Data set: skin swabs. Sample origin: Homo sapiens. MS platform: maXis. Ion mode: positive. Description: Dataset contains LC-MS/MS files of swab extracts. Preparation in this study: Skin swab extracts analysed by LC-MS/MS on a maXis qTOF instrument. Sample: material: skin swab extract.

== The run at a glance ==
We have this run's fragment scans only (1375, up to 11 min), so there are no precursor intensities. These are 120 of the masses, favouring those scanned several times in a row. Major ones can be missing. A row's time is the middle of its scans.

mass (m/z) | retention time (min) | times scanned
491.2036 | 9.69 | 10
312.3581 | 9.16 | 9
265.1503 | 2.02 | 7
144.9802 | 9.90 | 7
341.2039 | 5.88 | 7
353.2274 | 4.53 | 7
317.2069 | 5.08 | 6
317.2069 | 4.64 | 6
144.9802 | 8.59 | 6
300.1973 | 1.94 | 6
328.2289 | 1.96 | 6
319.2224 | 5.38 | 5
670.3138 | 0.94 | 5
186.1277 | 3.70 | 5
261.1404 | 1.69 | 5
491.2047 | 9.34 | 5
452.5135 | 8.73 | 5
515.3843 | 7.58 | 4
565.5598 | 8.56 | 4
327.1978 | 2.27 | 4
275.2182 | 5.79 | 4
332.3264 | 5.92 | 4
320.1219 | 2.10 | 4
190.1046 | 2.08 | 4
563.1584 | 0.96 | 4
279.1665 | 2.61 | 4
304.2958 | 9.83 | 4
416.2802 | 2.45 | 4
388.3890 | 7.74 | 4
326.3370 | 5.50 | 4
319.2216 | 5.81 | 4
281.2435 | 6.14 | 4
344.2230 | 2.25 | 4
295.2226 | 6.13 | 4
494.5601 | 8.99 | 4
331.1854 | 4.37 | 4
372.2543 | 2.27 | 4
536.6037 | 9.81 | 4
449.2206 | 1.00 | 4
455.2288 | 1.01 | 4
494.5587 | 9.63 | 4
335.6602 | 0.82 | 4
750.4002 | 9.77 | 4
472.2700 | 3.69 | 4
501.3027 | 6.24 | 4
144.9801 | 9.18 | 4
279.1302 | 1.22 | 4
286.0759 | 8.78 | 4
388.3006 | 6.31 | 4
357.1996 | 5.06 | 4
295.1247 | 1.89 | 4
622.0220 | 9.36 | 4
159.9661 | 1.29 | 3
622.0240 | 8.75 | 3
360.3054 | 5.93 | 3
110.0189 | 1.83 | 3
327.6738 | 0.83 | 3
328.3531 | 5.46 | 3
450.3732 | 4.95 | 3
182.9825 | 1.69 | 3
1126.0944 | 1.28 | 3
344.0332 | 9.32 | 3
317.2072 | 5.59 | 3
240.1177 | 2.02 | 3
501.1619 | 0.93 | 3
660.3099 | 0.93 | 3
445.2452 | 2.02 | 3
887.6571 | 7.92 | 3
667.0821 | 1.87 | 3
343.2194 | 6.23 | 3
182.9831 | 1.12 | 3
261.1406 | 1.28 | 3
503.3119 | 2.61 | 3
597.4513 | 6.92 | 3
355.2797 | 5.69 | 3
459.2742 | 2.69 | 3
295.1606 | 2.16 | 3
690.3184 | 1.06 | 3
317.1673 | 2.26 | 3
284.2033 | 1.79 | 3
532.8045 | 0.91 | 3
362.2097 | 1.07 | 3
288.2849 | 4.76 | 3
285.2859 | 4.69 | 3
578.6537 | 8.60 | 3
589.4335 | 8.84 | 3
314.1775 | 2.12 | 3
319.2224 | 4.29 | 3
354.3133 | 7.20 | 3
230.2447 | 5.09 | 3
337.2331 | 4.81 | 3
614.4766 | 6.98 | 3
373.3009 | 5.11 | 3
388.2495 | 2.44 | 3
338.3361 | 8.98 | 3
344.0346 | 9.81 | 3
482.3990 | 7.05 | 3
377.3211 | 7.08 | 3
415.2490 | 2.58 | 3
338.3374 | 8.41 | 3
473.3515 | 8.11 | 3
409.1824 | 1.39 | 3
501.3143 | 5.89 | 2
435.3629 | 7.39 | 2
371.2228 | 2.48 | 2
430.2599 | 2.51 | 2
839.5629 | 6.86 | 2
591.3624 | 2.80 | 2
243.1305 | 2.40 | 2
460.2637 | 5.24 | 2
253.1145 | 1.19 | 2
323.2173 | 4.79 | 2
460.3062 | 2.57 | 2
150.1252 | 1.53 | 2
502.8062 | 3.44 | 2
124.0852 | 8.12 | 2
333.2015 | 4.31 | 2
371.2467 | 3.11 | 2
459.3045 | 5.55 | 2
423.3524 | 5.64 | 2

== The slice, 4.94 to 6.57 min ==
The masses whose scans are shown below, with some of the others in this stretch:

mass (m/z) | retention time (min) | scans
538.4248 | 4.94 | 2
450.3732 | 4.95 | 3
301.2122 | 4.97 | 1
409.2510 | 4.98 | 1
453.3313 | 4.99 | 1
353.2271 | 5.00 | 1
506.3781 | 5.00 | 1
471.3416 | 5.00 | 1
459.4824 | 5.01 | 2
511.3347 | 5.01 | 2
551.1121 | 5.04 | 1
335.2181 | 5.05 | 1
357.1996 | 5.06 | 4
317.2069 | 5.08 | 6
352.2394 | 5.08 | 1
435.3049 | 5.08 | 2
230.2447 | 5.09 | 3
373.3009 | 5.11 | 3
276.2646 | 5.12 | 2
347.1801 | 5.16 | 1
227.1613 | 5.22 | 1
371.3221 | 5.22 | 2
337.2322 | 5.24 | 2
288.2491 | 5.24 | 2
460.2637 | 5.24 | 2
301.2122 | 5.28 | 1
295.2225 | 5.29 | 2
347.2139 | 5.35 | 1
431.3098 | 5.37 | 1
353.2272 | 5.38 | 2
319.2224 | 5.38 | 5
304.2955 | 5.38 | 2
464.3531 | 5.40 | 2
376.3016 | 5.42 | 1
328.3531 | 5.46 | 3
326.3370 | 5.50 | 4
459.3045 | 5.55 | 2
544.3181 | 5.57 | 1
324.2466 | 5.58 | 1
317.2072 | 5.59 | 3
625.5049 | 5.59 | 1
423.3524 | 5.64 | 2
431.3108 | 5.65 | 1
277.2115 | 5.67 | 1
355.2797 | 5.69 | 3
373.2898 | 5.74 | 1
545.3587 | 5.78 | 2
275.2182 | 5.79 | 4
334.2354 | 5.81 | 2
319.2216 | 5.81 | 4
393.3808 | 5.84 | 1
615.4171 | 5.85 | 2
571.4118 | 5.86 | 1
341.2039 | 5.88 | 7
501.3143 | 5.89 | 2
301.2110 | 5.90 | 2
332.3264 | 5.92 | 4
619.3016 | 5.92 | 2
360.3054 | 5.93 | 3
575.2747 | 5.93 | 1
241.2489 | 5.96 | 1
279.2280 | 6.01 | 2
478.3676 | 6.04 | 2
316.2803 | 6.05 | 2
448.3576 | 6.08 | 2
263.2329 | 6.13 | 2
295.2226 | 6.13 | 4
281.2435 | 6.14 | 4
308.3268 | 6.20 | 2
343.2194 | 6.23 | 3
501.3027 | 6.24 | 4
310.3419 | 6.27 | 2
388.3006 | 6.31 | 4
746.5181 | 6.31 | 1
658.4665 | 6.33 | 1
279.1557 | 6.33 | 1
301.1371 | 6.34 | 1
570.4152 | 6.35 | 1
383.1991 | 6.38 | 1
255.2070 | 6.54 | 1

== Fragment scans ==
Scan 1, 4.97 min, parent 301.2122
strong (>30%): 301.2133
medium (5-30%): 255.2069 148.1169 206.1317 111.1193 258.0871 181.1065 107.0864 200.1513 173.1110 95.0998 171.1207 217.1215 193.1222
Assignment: Ion formula probably C20H29O2+. A better scan would help confirm this.

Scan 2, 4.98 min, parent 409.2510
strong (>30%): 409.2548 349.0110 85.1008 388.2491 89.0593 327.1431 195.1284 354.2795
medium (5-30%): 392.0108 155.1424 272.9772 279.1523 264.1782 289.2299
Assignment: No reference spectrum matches. No confident formula. By mass alone: 89.0593 C4H9O2+, 85.1008 C6H13+.

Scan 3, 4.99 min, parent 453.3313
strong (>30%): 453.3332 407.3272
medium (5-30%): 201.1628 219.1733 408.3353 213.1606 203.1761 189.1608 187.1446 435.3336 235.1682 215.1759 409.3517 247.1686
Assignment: The ion is C30H45O3+. A better scan would help confirm this. Estimated probability 0.96.
Peak formulas, by exact mass: 453.3332 C30H45O3+ precursor; 407.3272 C29H43O+ loss of CH2O2; 247.1686 C16H23O2+; 235.1682 C15H23O2+; 219.1733 C15H23O+; 201.1628 C15H21+

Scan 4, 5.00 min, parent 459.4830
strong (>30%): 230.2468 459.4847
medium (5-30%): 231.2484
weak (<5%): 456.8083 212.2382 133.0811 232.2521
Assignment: Ion formula probably C28H63N2O2+. A better scan would help confirm this. Estimated probability 0.74.
Peak formulas, by exact mass: 459.4847 C28H63N2O2+ precursor; 230.2468 C14H32NO+

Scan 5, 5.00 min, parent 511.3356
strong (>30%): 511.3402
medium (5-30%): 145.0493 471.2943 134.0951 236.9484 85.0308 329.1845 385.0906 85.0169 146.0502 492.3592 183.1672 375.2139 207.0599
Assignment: Ion formula probably C30H48NaO5+. This ion alone may not settle the call.

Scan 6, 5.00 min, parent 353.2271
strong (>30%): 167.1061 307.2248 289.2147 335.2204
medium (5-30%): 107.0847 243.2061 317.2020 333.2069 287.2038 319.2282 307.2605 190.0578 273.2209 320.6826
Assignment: Ion formula probably C20H31O5+. The selected precursor is its M+2 isotope peak. Estimated probability 0.71.

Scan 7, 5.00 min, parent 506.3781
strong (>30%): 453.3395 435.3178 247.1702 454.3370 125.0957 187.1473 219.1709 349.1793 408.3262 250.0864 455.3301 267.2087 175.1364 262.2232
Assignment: Ion formula probably C30H52NO5+. A better scan would help confirm this. Estimated probability 0.76.
Chance of each structure for C30H48O5 [M+NH4]+: euscaphic acid, CC1CCC2(C(=O)O)CCC3(C)C(=CCC4C5(C)CC(O)C(O)C(C)(C)C5CCC43C)C2C1(C)O (0.18); Camelliagenin B, CC1(C)CC(O)C2(CO)C(O)CC3(C)C(=CCC4C5(C)CCC(O)C(C)(C=O)C5CCC43C)C2C1 (0.03); something else (0.79)
Peak formulas, by exact mass: 453.3395 C30H45O3+ loss of 2 H2O + NH3; 408.3262 C28H42NO+; 267.2087 C20H27+; 247.1702 C16H23O2+; 187.1473 C14H19+; 125.0957 C8H13O+

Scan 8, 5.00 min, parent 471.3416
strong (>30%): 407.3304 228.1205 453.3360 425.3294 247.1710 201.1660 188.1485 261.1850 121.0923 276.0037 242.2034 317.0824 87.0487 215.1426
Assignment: The ion is C30H47O4+. A better scan would help confirm this. Much of the strong signal is not assigned to this ion.

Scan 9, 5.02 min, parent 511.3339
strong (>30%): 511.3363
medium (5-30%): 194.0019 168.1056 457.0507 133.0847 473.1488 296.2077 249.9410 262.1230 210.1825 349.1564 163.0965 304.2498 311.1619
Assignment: Ion formula probably C30H48NaO5+. This ion alone may not settle the call.

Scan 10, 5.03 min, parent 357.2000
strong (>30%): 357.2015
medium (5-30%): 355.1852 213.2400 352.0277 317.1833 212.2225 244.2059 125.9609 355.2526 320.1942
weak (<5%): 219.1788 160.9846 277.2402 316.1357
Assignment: Ion formula probably C20H30NaO4+. This ion alone may not settle the call.

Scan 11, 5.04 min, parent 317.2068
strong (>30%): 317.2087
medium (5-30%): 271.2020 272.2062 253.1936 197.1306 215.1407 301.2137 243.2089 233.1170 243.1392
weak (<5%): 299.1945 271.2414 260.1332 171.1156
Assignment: The ion is C20H29O3+. A better scan would help confirm this.

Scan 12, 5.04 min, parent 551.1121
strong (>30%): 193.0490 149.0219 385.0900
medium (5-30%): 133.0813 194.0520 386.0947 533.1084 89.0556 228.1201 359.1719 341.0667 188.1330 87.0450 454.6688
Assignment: [M+H]+ of C28H22O12; best candidate, uncertain: O=C(O)c1ccc(C(=O)OCCOC(=O)c2ccc(C(=O)OCCOC(=O)c3ccc(C(=O)O)cc3)cc2)cc1. A better scan would help confirm this. Estimated probability 0.59.
Chance of each structure for C28H22O12 [M+H]+: O=C(O)c1ccc(C(=O)OCCOC(=O)c2ccc(C(=O)OCCOC(=O)c3ccc(C(=O)O)cc3)cc2)cc1 (0.59); something else (0.41)
Peak formulas, by exact mass: 533.1084 C28H21O11+ loss of H2O; 341.0667 C18H13O7+; 193.0490 C10H9O4+; 149.0219 C8H5O3+; 87.0450 C4H7O2+

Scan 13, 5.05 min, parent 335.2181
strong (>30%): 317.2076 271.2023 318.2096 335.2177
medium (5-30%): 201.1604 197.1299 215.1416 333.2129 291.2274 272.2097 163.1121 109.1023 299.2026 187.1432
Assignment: Ion formula probably C20H31O4+. Estimated probability 0.66.
Peak formulas, by exact mass: 317.2076 C20H29O3+ loss of H2O; 299.2026 C20H27O2+ loss of 2 H2O; 271.2023 C19H27O+ loss of CH2O2 + H2O; 215.1416 C15H19O+ loss of C5H12O3; 163.1121 C11H15O+ loss of C9H16O3; 109.1023 C8H13+

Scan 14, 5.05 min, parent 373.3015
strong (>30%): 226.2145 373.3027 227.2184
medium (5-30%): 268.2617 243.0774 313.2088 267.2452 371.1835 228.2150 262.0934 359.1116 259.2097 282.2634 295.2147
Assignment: Likely formula C20H40N2O4 ([M+H]+, ion C20H41N2O4+). A better scan would help confirm this. Estimated probability 0.77.
Chance of each structure for C20H40N2O4 [M+H]+: CCCCCCCCCCCCCC(=O)NCCN(CCO)CC(=O)O (0.43); something else (0.57)
Peak formulas, by exact mass: 373.3027 C20H41N2O4+ precursor; 268.2617 C17H34NO+ loss of C3H7NO3; 267.2452 C16H31N2O+ loss of C4H10O3; 226.2145 C14H28NO+ loss of C6H13NO3

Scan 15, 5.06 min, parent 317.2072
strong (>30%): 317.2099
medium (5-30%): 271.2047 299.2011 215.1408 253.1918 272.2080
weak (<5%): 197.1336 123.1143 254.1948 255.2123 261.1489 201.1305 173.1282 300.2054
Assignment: Ion formula probably C20H29O3+. Estimated probability 0.80.
Peak formulas, by exact mass: 317.2099 C20H29O3+ precursor; 299.2011 C20H27O2+ loss of H2O; 271.2047 C19H27O+ loss of CH2O2; 261.1489 C16H21O3+ loss of C4H8; 255.2123 C19H27+ loss of CH2O3; 253.1918 C19H25+ loss of CH2O2 + H2O; 215.1408 C15H19O+ loss of C5H10O2; 197.1336 C15H17+ loss of C5H12O3

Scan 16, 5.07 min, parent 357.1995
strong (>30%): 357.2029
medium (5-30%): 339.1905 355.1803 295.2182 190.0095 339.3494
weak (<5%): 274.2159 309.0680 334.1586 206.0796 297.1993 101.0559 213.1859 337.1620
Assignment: Ion formula probably C20H30NaO4+. A better scan would help confirm this.

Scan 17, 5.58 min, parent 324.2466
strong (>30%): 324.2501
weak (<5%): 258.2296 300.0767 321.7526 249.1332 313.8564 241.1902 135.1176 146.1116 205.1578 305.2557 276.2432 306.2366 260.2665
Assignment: Ion formula probably C17H35NNaO3+. This ion alone may not settle the call.

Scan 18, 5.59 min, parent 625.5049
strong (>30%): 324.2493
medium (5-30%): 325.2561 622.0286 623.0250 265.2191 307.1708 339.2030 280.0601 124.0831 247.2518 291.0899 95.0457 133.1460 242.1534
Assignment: Ion formula probably C34H70N2NaO6+. This ion alone may not settle the call. Estimated probability 0.60.

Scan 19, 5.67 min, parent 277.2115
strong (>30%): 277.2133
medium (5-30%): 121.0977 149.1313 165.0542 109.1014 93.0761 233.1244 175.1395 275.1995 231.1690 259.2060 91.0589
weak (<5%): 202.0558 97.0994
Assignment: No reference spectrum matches. No confident formula. Neutral losses: C2H6O to 231.1690. By mass alone: 97.0994 C7H13+.

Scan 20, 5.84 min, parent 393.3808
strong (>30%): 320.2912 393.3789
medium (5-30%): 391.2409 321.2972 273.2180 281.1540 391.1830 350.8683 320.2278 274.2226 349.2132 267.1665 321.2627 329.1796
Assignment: Ion formula probably C25H49N2O+. A better scan would help confirm this.

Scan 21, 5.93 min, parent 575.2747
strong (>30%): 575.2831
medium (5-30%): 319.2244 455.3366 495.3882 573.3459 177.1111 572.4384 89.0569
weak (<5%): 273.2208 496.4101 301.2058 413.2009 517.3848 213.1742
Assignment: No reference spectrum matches. No confident formula.

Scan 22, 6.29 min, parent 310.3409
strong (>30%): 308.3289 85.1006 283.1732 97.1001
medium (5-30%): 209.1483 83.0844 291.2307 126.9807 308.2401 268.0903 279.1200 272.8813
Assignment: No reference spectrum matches. No confident formula. By mass alone: 97.1001 C7H13+, 85.1006 C6H13+, 83.0844 C6H11+.

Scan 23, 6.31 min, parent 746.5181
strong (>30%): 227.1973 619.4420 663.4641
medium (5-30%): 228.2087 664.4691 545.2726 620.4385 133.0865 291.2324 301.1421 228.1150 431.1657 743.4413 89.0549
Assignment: Ion formula probably C36H76NO14+. A better scan would help confirm this. Estimated probability 0.79.
Peak formulas, by exact mass: 663.4641 C35H67O11+; 619.4420 C33H63O10+; 301.1421 C18H21O4+; 291.2324 C19H31O2+; 133.0865 C6H13O3+

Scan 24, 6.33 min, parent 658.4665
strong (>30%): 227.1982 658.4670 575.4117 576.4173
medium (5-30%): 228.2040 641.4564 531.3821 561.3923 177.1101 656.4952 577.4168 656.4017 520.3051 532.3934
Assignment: Ion formula probably C32H68NO12+. A better scan would help confirm this. Estimated probability 0.72.
Chance of each structure for C32H64O12 [M+NH4]+: CCCCCCCCCCCC(=O)OCCOCCOCCOCCOCCOCCOCCOCCOCCOCCO (0.44); something else (0.56)
Peak formulas, by exact mass: 658.4670 C32H68NO12+ precursor; 575.4117 C31H59O9+; 561.3923 C30H57O9+; 531.3821 C29H55O8+; 227.1982 C14H27O2+; 177.1101 C8H17O4+

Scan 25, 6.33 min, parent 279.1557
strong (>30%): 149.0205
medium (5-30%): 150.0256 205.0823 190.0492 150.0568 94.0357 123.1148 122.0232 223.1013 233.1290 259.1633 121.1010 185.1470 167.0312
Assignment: The ion is C16H23O4+. A better scan would help confirm this. Much of the strong signal is not assigned to this ion.

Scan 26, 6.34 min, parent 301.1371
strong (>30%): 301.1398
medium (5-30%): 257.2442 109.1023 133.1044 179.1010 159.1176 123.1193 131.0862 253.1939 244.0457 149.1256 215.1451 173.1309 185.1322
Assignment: The ion is C16H22NaO4+. This ion alone may not settle the call.

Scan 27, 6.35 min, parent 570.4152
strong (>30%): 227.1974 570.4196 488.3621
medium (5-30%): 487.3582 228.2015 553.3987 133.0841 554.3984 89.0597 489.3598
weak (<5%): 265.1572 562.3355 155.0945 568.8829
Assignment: The ion is C28H60NO10+.

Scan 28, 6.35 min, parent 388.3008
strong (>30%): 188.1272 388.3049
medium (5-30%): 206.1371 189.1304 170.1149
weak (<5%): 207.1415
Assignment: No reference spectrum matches. Tentative formulas, best first: C21H42NO5+, score 0.08.

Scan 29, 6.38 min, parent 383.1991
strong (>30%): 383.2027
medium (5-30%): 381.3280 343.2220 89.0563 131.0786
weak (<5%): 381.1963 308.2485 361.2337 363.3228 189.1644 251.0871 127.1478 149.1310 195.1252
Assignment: Ion formula probably C18H32NaO7+. This ion alone may not settle the call.

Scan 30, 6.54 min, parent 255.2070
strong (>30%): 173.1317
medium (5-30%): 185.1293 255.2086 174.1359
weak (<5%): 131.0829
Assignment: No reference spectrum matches. Tentative formulas, best first: C14H27N2O2+, score 0.80. Under C14H27N2O2+: fragment formulas: 185.1293 C9H17N2O2+, 173.1317 C13H17+.

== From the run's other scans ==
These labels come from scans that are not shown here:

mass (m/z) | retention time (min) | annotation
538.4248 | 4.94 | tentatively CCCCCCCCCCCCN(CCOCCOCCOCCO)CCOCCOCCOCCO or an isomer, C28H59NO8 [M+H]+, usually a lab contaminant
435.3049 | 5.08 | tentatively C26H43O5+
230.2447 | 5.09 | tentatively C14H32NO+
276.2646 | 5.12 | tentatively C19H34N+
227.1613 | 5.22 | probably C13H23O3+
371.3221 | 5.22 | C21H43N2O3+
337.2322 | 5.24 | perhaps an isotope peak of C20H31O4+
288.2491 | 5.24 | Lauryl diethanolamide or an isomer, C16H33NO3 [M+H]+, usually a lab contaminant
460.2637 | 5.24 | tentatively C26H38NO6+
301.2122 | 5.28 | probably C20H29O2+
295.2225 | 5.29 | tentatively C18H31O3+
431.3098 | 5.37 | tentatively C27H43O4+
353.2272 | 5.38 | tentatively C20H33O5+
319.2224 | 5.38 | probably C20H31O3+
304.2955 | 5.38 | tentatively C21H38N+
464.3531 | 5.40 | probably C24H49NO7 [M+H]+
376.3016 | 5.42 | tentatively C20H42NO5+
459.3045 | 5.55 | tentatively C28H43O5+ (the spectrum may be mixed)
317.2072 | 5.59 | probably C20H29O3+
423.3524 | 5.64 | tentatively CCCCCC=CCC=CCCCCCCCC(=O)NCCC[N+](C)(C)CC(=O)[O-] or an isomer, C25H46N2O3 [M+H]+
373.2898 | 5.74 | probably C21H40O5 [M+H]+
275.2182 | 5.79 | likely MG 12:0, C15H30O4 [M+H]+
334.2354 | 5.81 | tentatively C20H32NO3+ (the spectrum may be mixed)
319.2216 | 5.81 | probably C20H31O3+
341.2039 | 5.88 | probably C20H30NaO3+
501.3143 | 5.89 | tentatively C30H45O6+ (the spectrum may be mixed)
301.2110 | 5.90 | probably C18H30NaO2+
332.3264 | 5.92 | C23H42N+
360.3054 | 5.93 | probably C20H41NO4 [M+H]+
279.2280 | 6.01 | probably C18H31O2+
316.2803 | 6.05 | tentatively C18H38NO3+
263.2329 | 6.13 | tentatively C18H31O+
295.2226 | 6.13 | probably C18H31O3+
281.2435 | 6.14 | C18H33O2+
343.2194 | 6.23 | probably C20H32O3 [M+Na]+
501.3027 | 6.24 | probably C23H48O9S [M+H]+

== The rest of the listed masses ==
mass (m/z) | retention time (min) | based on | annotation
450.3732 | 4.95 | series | probably a PEG-type polymer or detergent, one of a series with steps of C2H4O
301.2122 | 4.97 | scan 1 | tentatively C20H29O2+
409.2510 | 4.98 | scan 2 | unknown
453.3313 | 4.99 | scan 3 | probably C30H45O3+
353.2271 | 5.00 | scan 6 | perhaps an isotope peak of C20H31O5+
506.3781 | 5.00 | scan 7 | tentatively C30H52NO5+
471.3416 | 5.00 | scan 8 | probably C30H47O4+ (the spectrum may be mixed)
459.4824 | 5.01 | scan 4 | tentatively C28H63N2O2+
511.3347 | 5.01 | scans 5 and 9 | tentatively C30H48NaO5+
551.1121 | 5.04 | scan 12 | tentatively O=C(O)c1ccc(C(=O)OCCOC(=O)c2ccc(C(=O)OCCOC(=O)c3ccc(C(=O)O)cc3)cc2)cc1, C28H22O12 [M+H]+, usually a lab contaminant
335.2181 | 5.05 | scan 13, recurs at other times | tentatively C20H31O4+ (perhaps background, or a peak's tail)
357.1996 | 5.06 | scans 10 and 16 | tentatively C20H30NaO4+
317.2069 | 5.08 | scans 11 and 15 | probably C20H29O3+
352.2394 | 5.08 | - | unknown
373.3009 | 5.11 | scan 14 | probably C20H40N2O4 [M+H]+
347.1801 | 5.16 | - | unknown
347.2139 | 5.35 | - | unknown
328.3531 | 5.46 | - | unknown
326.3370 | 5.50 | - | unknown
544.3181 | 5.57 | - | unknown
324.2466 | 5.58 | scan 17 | tentatively C17H35NNaO3+
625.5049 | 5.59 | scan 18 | tentatively C34H70N2NaO6+
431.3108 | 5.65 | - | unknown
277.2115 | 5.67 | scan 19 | unknown
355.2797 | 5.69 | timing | probably [M+H-H2O]+ of the molecule that gives 373.2898 (C21H40O5)
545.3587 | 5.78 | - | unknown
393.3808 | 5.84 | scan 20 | tentatively C25H49N2O+
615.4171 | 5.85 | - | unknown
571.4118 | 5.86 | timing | probably [2M+Na]+ of the molecule that gives 275.2182 (likely MG 12:0)
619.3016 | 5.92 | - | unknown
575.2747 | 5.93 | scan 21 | unknown
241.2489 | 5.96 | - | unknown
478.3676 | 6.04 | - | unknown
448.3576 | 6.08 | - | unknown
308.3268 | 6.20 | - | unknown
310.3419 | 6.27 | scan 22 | unknown
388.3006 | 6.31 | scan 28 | unknown
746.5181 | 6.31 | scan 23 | tentatively C36H76NO14+
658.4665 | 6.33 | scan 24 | tentatively C32H68NO12+
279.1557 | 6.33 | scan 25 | probably C16H23O4+ (the spectrum may be mixed)
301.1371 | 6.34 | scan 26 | probably C16H22NaO4+
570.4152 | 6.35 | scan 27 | probably C28H60NO10+
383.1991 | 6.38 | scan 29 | tentatively C18H32NaO7+
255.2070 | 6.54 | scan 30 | unknown

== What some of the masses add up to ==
- At 5.74 min, 2 masses probably come from one molecule, C21H40O5: 373.2898 [M+H]+ and 355.2797 [M+H-H2O]+.
- At 5.79 min, 2 masses probably come from one molecule, likely MG 12:0 (C15H30O4): 275.2182 [M+H]+ and 571.4118 [2M+Na]+.